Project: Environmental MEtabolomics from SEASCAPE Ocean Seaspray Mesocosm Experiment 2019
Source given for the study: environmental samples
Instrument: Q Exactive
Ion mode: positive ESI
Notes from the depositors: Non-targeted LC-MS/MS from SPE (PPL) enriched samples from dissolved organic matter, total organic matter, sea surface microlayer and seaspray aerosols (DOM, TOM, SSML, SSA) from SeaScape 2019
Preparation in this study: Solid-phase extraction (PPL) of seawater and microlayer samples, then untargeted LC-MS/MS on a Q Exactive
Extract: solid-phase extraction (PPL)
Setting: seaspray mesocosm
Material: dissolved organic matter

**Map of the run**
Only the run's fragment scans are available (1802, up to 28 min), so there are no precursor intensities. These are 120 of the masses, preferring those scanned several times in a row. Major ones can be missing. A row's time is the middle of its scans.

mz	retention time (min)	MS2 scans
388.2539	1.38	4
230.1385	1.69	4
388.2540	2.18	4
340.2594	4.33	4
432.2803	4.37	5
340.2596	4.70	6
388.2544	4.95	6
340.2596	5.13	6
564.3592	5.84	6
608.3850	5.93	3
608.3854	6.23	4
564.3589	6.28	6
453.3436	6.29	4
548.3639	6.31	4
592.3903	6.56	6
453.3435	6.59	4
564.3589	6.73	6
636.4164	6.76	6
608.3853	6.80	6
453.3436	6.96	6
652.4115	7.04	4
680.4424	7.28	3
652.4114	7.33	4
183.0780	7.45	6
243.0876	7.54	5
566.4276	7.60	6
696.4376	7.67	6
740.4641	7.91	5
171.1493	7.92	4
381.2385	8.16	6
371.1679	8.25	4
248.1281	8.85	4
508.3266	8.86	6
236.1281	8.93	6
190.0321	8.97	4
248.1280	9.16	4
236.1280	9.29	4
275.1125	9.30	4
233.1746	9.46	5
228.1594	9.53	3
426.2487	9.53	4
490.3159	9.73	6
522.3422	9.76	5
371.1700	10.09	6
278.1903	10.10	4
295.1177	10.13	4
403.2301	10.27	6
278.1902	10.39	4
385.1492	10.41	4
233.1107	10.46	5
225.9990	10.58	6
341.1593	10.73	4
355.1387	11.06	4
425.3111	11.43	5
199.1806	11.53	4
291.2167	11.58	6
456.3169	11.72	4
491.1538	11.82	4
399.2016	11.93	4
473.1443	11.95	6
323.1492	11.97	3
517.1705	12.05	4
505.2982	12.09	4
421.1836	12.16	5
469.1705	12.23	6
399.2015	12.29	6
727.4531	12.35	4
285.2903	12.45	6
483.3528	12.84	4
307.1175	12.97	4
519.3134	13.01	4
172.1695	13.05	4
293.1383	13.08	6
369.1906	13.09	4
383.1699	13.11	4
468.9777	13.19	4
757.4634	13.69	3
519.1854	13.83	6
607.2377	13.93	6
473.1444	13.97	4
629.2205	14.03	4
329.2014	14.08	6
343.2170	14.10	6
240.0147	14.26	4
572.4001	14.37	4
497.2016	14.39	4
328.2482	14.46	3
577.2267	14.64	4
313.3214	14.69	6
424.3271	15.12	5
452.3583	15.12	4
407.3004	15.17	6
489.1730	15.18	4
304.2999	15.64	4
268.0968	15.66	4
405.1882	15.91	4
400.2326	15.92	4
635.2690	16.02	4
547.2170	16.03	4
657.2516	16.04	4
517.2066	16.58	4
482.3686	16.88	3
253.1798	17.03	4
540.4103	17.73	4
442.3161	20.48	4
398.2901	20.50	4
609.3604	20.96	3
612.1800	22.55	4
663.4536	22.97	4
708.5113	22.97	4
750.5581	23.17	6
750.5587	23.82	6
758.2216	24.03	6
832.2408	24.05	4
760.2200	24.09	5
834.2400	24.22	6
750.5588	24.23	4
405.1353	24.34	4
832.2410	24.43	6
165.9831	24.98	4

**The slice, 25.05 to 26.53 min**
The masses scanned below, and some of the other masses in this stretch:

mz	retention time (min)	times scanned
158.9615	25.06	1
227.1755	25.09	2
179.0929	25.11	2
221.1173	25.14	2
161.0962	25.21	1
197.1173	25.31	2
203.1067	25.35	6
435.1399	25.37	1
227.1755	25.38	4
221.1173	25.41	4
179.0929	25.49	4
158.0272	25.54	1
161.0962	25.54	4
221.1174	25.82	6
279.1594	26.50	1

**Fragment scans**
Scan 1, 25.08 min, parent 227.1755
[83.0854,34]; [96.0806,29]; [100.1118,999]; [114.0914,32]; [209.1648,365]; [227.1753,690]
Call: Ion formula C12H23N2O2+; adduct and structure open.
Assigned peaks:
- 100.1118 = C6H14N+ (C6H9NO2 lost)
- 209.1648 = C12H21N2O+ (H2O lost)
- 227.1753 = precursor

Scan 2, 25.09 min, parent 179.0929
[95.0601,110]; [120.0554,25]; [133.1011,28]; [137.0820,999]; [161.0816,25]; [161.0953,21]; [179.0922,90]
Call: Ion formula C8H11N4O+; adduct and structure open.
Assigned peaks:
- 95.0601 = C5H7N2+ (C3H4N2O lost)
- 137.0820 = C6H9N4+ (C2H2O lost)
- 179.0922 = precursor

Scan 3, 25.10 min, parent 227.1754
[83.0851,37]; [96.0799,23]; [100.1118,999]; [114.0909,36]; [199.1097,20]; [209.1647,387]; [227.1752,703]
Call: Ion formula C12H23N2O2+; adduct and structure open.
Assigned peaks:
- 100.1118 = C6H14N+ (C6H9NO2 lost)
- 209.1647 = C12H21N2O+ (H2O lost)
- 227.1752 = precursor

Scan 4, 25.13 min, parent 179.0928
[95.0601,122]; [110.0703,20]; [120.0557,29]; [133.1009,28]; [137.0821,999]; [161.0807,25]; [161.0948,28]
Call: Likely formula C8H10N4O ([M+H]+, ion C8H11N4O+).
Assigned peaks:
- 95.0601 = C5H7N2+ (C3H4N2O lost)
- 137.0821 = C6H9N4+ (C2H2O lost)

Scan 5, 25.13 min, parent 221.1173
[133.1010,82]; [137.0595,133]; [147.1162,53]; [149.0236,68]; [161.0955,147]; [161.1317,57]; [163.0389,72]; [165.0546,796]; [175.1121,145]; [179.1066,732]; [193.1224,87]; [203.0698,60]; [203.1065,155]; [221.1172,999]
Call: Ion formula C13H17O3+; adduct and structure open.
Assigned peaks:
- 133.1010 = C10H13+ (C3H4O3 lost)
- 137.0595 = C8H9O2+ (C5H8O lost)
- 147.1162 = C11H15+ (C2H2O3 lost)
- 149.0236 = C8H5O3+ (C5H12 lost)
- 161.0955 = C11H13O+ (C2H4O2 lost)
- 163.0389 = C9H7O3+ (C4H10 lost)
- 165.0546 = C9H9O3+ (C4H8 lost)
- 175.1121 = C12H15O+ (CH2O2 lost)
- 179.1066 = C11H15O2+ (C2H2O lost)
- 193.1224 = C12H17O2+ (CO lost)
- 203.1065 = C13H15O2+ (H2O lost)
- 221.1172 = precursor

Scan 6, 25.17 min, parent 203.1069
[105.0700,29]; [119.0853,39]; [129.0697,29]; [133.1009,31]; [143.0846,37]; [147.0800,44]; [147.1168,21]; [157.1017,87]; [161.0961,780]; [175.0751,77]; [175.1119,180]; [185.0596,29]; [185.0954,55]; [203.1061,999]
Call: Ion formula C13H15O2+; adduct and structure open.
Assigned peaks:
- 119.0853 = C9H11+ (C4H4O2 lost)
- 143.0846 = C11H11+ (C2H4O2 lost)
- 147.0800 = C10H11O+ (C3H4O lost)
- 157.1017 = C12H13+ (CH2O2 lost)
- 161.0961 = C11H13O+ (C2H2O lost)
- 175.0751 = C11H11O2+ (C2H4 lost)
- 175.1119 = C12H15O+ (CO lost)
- 185.0954 = C13H13O+ (H2O lost)
- 203.1061 = precursor

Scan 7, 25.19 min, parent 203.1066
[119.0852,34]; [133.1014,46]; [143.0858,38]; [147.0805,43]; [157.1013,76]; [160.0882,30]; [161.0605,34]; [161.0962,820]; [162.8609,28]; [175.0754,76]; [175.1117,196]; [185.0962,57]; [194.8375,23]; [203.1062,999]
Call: Ion formula C13H15O2+; adduct and structure open.
Assigned peaks:
- 119.0852 = C9H11+ (C4H4O2 lost)
- 133.1014 = C10H13+ (C3H2O2 lost)
- 143.0858 = C11H11+ (C2H4O2 lost)
- 147.0805 = C10H11O+ (C3H4O lost)
- 157.1013 = C12H13+ (CH2O2 lost)
- 161.0962 = C11H13O+ (C2H2O lost)
- 175.0754 = C11H11O2+ (C2H4 lost)
- 175.1117 = C12H15O+ (CO lost)
- 185.0962 = C13H13O+ (H2O lost)
- 203.1062 = precursor

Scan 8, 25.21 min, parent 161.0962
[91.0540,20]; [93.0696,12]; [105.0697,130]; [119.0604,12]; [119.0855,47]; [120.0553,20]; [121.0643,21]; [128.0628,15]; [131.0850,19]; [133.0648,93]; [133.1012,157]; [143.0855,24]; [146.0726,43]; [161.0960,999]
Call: Ion formula C11H13O+; adduct and structure open. May be an in-source fragment.
Assigned peaks:
- 91.0540 = C7H7+ (C4H6O lost)
- 93.0696 = C7H9+ (C4H4O lost)
- 105.0697 = C8H9+ (C3H4O lost)
- 119.0855 = C9H11+ (C2H2O lost)
- 121.0643 = C8H9O+ (C3H4 lost)
- 131.0850 = C10H11+ (CH2O lost)
- 133.0648 = C9H9O+ (C2H4 lost)
- 133.1012 = C10H13+ (CO lost)
- 143.0855 = C11H11+ (H2O lost)
- 146.0726 = C10H10O+•
- 161.0960 = precursor

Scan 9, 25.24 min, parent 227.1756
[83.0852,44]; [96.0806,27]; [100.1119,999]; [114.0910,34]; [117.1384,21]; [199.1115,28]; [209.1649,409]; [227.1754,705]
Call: Ion formula C12H23N2O2+; adduct and structure open.
Assigned peaks:
- 83.0852 = C6H11+ (C6H12N2O2 lost)
- 100.1119 = C6H14N+ (C6H9NO2 lost)
- 209.1649 = C12H21N2O+ (H2O lost)
- 227.1754 = precursor

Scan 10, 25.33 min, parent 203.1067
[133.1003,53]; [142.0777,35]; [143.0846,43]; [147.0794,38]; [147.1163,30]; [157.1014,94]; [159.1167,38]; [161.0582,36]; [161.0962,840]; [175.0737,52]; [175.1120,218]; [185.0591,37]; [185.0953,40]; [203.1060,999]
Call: Ion formula C13H15O2+; adduct and structure open.
Assigned peaks:
- 133.1003 = C10H13+ (C3H2O2 lost)
- 143.0846 = C11H11+ (C2H4O2 lost)
- 147.0794 = C10H11O+ (C3H4O lost)
- 157.1014 = C12H13+ (CH2O2 lost)
- 159.1167 = C12H15+ (CO2 lost)
- 161.0962 = C11H13O+ (C2H2O lost)
- 175.1120 = C12H15O+ (CO lost)
- 185.0953 = C13H13O+ (H2O lost)
- 203.1060 = precursor

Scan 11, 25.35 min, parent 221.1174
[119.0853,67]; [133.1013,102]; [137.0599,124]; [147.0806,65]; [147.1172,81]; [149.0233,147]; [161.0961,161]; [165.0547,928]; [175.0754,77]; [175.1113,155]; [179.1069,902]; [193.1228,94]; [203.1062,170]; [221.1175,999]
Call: Ion formula C13H17O3+; adduct and structure open.
Assigned peaks:
- 119.0853 = C9H11+ (C4H6O3 lost)
- 133.1013 = C10H13+ (C3H4O3 lost)
- 137.0599 = C8H9O2+ (C5H8O lost)
- 147.0806 = C10H11O+ (C3H6O2 lost)
- 147.1172 = C11H15+ (C2H2O3 lost)
- 149.0233 = C8H5O3+ (C5H12 lost)
- 161.0961 = C11H13O+ (C2H4O2 lost)
- 165.0547 = C9H9O3+ (C4H8 lost)
- 175.0754 = C11H11O2+ (C2H6O lost)
- 175.1113 = C12H15O+ (CH2O2 lost)
- 179.1069 = C11H15O2+ (C2H2O lost)
- 193.1228 = C12H17O2+ (CO lost)
- 203.1062 = C13H15O2+ (H2O lost)
- 221.1175 = precursor

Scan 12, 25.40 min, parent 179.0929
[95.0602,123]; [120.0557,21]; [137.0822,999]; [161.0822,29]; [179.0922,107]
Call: Ion formula C8H11N4O+; adduct and structure open.
Assigned peaks:
- 95.0602 = C5H7N2+ (C3H4N2O lost)
- 137.0822 = C6H9N4+ (C2H2O lost)
- 179.0922 = precursor

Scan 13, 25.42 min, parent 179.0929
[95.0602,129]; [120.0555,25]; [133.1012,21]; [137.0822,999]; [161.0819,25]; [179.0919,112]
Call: Ion formula C8H11N4O+; adduct and structure open.
Assigned peaks:
- 95.0602 = C5H7N2+ (C3H4N2O lost)
- 137.0822 = C6H9N4+ (C2H2O lost)
- 179.0919 = precursor

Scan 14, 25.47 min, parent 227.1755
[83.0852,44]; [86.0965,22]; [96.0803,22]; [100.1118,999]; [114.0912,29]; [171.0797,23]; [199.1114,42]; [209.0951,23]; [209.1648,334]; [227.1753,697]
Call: Ion formula C12H23N2O2+; adduct and structure open.
Assigned peaks:
- 83.0852 = C6H11+ (C6H12N2O2 lost)
- 100.1118 = C6H14N+ (C6H9NO2 lost)
- 209.1648 = C12H21N2O+ (H2O lost)
- 227.1753 = precursor

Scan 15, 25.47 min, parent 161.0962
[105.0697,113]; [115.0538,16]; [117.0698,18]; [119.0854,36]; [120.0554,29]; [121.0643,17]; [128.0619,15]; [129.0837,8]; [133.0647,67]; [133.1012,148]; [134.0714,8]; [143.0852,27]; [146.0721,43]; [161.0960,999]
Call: Ion formula C11H13O+; adduct and structure open.
Assigned peaks:
- 105.0697 = C8H9+ (C3H4O lost)
- 115.0538 = C9H7+ (C2H6O lost)
- 117.0698 = C9H9+ (C2H4O lost)
- 119.0854 = C9H11+ (C2H2O lost)
- 121.0643 = C8H9O+ (C3H4 lost)
- 128.0619 = C10H8+•
- 133.0647 = C9H9O+ (C2H4 lost)
- 133.1012 = C10H13+ (CO lost)
- 143.0852 = C11H11+ (H2O lost)
- 146.0721 = C10H10O+•
- 161.0960 = precursor

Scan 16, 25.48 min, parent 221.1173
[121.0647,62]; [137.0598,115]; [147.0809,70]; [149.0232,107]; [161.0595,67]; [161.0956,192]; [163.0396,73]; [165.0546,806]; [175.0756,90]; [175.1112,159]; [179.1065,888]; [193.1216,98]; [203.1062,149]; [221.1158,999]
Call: Ion formula C13H17O3+; adduct and structure open.
Assigned peaks:
- 121.0647 = C8H9O+ (C5H8O2 lost)
- 137.0598 = C8H9O2+ (C5H8O lost)
- 147.0809 = C10H11O+ (C3H6O2 lost)
- 149.0232 = C8H5O3+ (C5H12 lost)
- 161.0595 = C10H9O2+ (C3H8O lost)
- 161.0956 = C11H13O+ (C2H4O2 lost)
- 163.0396 = C9H7O3+ (C4H10 lost)
- 165.0546 = C9H9O3+ (C4H8 lost)
- 175.0756 = C11H11O2+ (C2H6O lost)
- 175.1112 = C12H15O+ (CH2O2 lost)
- 179.1065 = C11H15O2+ (C2H2O lost)
- 193.1216 = C12H17O2+ (CO lost)
- 203.1062 = C13H15O2+ (H2O lost)
- 221.1158 = precursor

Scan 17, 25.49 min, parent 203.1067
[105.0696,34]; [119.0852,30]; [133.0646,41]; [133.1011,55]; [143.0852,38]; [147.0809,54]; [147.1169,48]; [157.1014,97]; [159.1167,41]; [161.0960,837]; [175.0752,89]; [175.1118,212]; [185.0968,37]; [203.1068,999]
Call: Ion formula C13H15O2+; adduct and structure open.
Assigned peaks:
- 105.0696 = C8H9+ (C5H6O2 lost)
- 133.0646 = C9H9O+ (C4H6O lost)
- 133.1011 = C10H13+ (C3H2O2 lost)
- 143.0852 = C11H11+ (C2H4O2 lost)
- 147.0809 = C10H11O+ (C3H4O lost)
- 147.1169 = C11H15+ (C2O2 lost)
- 157.1014 = C12H13+ (CH2O2 lost)
- 159.1167 = C12H15+ (CO2 lost)
- 161.0960 = C11H13O+ (C2H2O lost)
- 175.0752 = C11H11O2+ (C2H4 lost)
- 175.1118 = C12H15O+ (CO lost)
- 185.0968 = C13H13O+ (H2O lost)
- 203.1068 = precursor

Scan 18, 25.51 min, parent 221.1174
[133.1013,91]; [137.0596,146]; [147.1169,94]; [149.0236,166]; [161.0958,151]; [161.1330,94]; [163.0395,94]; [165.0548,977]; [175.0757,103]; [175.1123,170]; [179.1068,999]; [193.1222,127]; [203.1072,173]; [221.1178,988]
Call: Ion formula C13H17O3+; adduct and structure open.
Assigned peaks:
- 133.1013 = C10H13+ (C3H4O3 lost)
- 137.0596 = C8H9O2+ (C5H8O lost)
- 147.1169 = C11H15+ (C2H2O3 lost)
- 149.0236 = C8H5O3+ (C5H12 lost)
- 161.0958 = C11H13O+ (C2H4O2 lost)
- 163.0395 = C9H7O3+ (C4H10 lost)
- 165.0548 = C9H9O3+ (C4H8 lost)
- 175.0757 = C11H11O2+ (C2H6O lost)
- 175.1123 = C12H15O+ (CH2O2 lost)
- 179.1068 = C11H15O2+ (C2H2O lost)
- 193.1222 = C12H17O2+ (CO lost)
- 203.1072 = C13H15O2+ (H2O lost)
- 221.1178 = precursor

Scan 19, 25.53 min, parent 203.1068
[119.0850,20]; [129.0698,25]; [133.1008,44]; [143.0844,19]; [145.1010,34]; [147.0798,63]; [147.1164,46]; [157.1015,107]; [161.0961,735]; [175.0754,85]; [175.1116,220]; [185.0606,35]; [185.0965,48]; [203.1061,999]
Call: Ion formula C13H15O2+; adduct and structure open.
Assigned peaks:
- 133.1008 = C10H13+ (C3H2O2 lost)
- 145.1010 = C11H13+ (C2H2O2 lost)
- 147.0798 = C10H11O+ (C3H4O lost)
- 147.1164 = C11H15+ (C2O2 lost)
- 157.1015 = C12H13+ (CH2O2 lost)
- 161.0961 = C11H13O+ (C2H2O lost)
- 175.0754 = C11H11O2+ (C2H4 lost)
- 175.1116 = C12H15O+ (CO lost)
- 185.0965 = C13H13O+ (H2O lost)
- 203.1061 = precursor

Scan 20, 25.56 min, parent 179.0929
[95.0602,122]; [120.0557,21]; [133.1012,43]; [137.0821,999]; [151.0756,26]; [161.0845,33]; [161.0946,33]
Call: Ion formula C8H11N4O+; adduct and structure open.
Assigned peaks:
- 95.0602 = C5H7N2+ (C3H4N2O lost)
- 137.0821 = C6H9N4+ (C2H2O lost)

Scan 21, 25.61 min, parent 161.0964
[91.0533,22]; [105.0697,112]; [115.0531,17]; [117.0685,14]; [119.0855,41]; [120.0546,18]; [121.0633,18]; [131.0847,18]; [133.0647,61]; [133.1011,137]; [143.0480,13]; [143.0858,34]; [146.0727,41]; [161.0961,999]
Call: Ion formula C11H13O+; adduct and structure open.
Assigned peaks:
- 91.0533 = C7H7+ (C4H6O lost)
- 105.0697 = C8H9+ (C3H4O lost)
- 119.0855 = C9H11+ (C2H2O lost)
- 131.0847 = C10H11+ (CH2O lost)
- 133.0647 = C9H9O+ (C2H4 lost)
- 133.1011 = C10H13+ (CO lost)
- 143.0858 = C11H11+ (H2O lost)
- 146.0727 = C10H10O+•
- 161.0961 = precursor

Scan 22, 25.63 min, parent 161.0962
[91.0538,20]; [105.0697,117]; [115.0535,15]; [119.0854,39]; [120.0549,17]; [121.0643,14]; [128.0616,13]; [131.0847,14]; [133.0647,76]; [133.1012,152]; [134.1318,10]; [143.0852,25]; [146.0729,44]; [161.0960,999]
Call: Ion formula C11H13O+; adduct and structure open.
Assigned peaks:
- 91.0538 = C7H7+ (C4H6O lost)
- 105.0697 = C8H9+ (C3H4O lost)
- 115.0535 = C9H7+ (C2H6O lost)
- 119.0854 = C9H11+ (C2H2O lost)
- 121.0643 = C8H9O+ (C3H4 lost)
- 131.0847 = C10H11+ (CH2O lost)
- 133.0647 = C9H9O+ (C2H4 lost)
- 133.1012 = C10H13+ (CO lost)
- 143.0852 = C11H11+ (H2O lost)
- 146.0729 = C10H10O+•
- 161.0960 = precursor

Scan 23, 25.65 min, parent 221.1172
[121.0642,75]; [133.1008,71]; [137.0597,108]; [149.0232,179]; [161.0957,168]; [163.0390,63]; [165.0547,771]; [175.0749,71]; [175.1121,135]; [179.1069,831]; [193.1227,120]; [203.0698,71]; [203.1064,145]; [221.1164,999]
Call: Ion formula C13H17O3+; adduct and structure open.
Assigned peaks:
- 121.0642 = C8H9O+ (C5H8O2 lost)
- 133.1008 = C10H13+ (C3H4O3 lost)
- 137.0597 = C8H9O2+ (C5H8O lost)
- 149.0232 = C8H5O3+ (C5H12 lost)
- 161.0957 = C11H13O+ (C2H4O2 lost)
- 163.0390 = C9H7O3+ (C4H10 lost)
- 165.0547 = C9H9O3+ (C4H8 lost)
- 175.0749 = C11H11O2+ (C2H6O lost)
- 175.1121 = C12H15O+ (CH2O2 lost)
- 179.1069 = C11H15O2+ (C2H2O lost)
- 193.1227 = C12H17O2+ (CO lost)
- 203.1064 = C13H15O2+ (H2O lost)
- 221.1164 = precursor

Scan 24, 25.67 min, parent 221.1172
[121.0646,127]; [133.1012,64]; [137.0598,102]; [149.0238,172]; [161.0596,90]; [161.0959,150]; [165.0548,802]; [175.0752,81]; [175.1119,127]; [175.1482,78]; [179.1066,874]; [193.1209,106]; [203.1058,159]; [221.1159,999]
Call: Ion formula C13H17O3+; adduct and structure open.
Assigned peaks:
- 121.0646 = C8H9O+ (C5H8O2 lost)
- 133.1012 = C10H13+ (C3H4O3 lost)
- 137.0598 = C8H9O2+ (C5H8O lost)
- 149.0238 = C8H5O3+ (C5H12 lost)
- 161.0596 = C10H9O2+ (C3H8O lost)
- 161.0959 = C11H13O+ (C2H4O2 lost)
- 165.0548 = C9H9O3+ (C4H8 lost)
- 175.0752 = C11H11O2+ (C2H6O lost)
- 175.1119 = C12H15O+ (CH2O2 lost)
- 179.1066 = C11H15O2+ (C2H2O lost)
- 203.1058 = C13H15O2+ (H2O lost)
- 221.1159 = precursor

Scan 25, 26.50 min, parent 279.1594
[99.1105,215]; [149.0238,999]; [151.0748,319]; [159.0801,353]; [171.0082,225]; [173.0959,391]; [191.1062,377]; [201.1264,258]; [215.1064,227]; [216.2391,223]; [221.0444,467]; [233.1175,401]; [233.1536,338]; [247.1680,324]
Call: Ion formula C16H23O4+; adduct and structure open. Likely class: Benzene and substituted derivatives.
Assigned peaks:
- 149.0238 = C8H5O3+ (C8H18O lost)
- 151.0748 = C9H11O2+ (C7H12O2 lost)
- 159.0801 = C11H11O+ (C5H12O3 lost)
- 173.0959 = C12H13O+ (C4H10O3 lost)
- 191.1062 = C12H15O2+ (C4H8O2 lost)
- 201.1264 = C14H17O+ (C2H6O3 lost)
- 215.1064 = C14H15O2+
- 233.1175 = C14H17O3+ (C2H6O lost)
- 233.1536 = C15H21O2+ (CH2O2 lost)

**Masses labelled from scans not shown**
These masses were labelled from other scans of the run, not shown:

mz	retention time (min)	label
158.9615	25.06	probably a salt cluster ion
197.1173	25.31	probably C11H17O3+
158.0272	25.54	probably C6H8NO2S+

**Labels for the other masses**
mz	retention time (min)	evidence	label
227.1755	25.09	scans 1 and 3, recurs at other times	C12H23N2O2+ (perhaps background, or a peak's tail)
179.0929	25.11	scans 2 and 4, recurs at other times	probably C8H10N4O [M+H]+ (perhaps background, or a peak's tail)
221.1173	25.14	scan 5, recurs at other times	C13H17O3+ (perhaps background, or a peak's tail)
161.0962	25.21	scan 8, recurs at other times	C11H13O+ (perhaps background, or a peak's tail)
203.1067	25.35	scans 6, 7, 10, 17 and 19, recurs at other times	C13H15O2+ (perhaps background, or a peak's tail)
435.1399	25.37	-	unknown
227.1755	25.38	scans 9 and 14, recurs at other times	C12H23N2O2+ (perhaps background, or a peak's tail)
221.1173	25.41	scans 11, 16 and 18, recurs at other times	C13H17O3+ (perhaps background, or a peak's tail)
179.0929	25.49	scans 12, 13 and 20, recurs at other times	C8H11N4O+ (perhaps background, or a peak's tail)
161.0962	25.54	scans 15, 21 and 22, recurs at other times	C11H13O+ (perhaps background, or a peak's tail)
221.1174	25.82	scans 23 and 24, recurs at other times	C13H17O3+ (perhaps background, or a peak's tail)
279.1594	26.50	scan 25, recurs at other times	C16H23O4+ (perhaps background, or a peak's tail)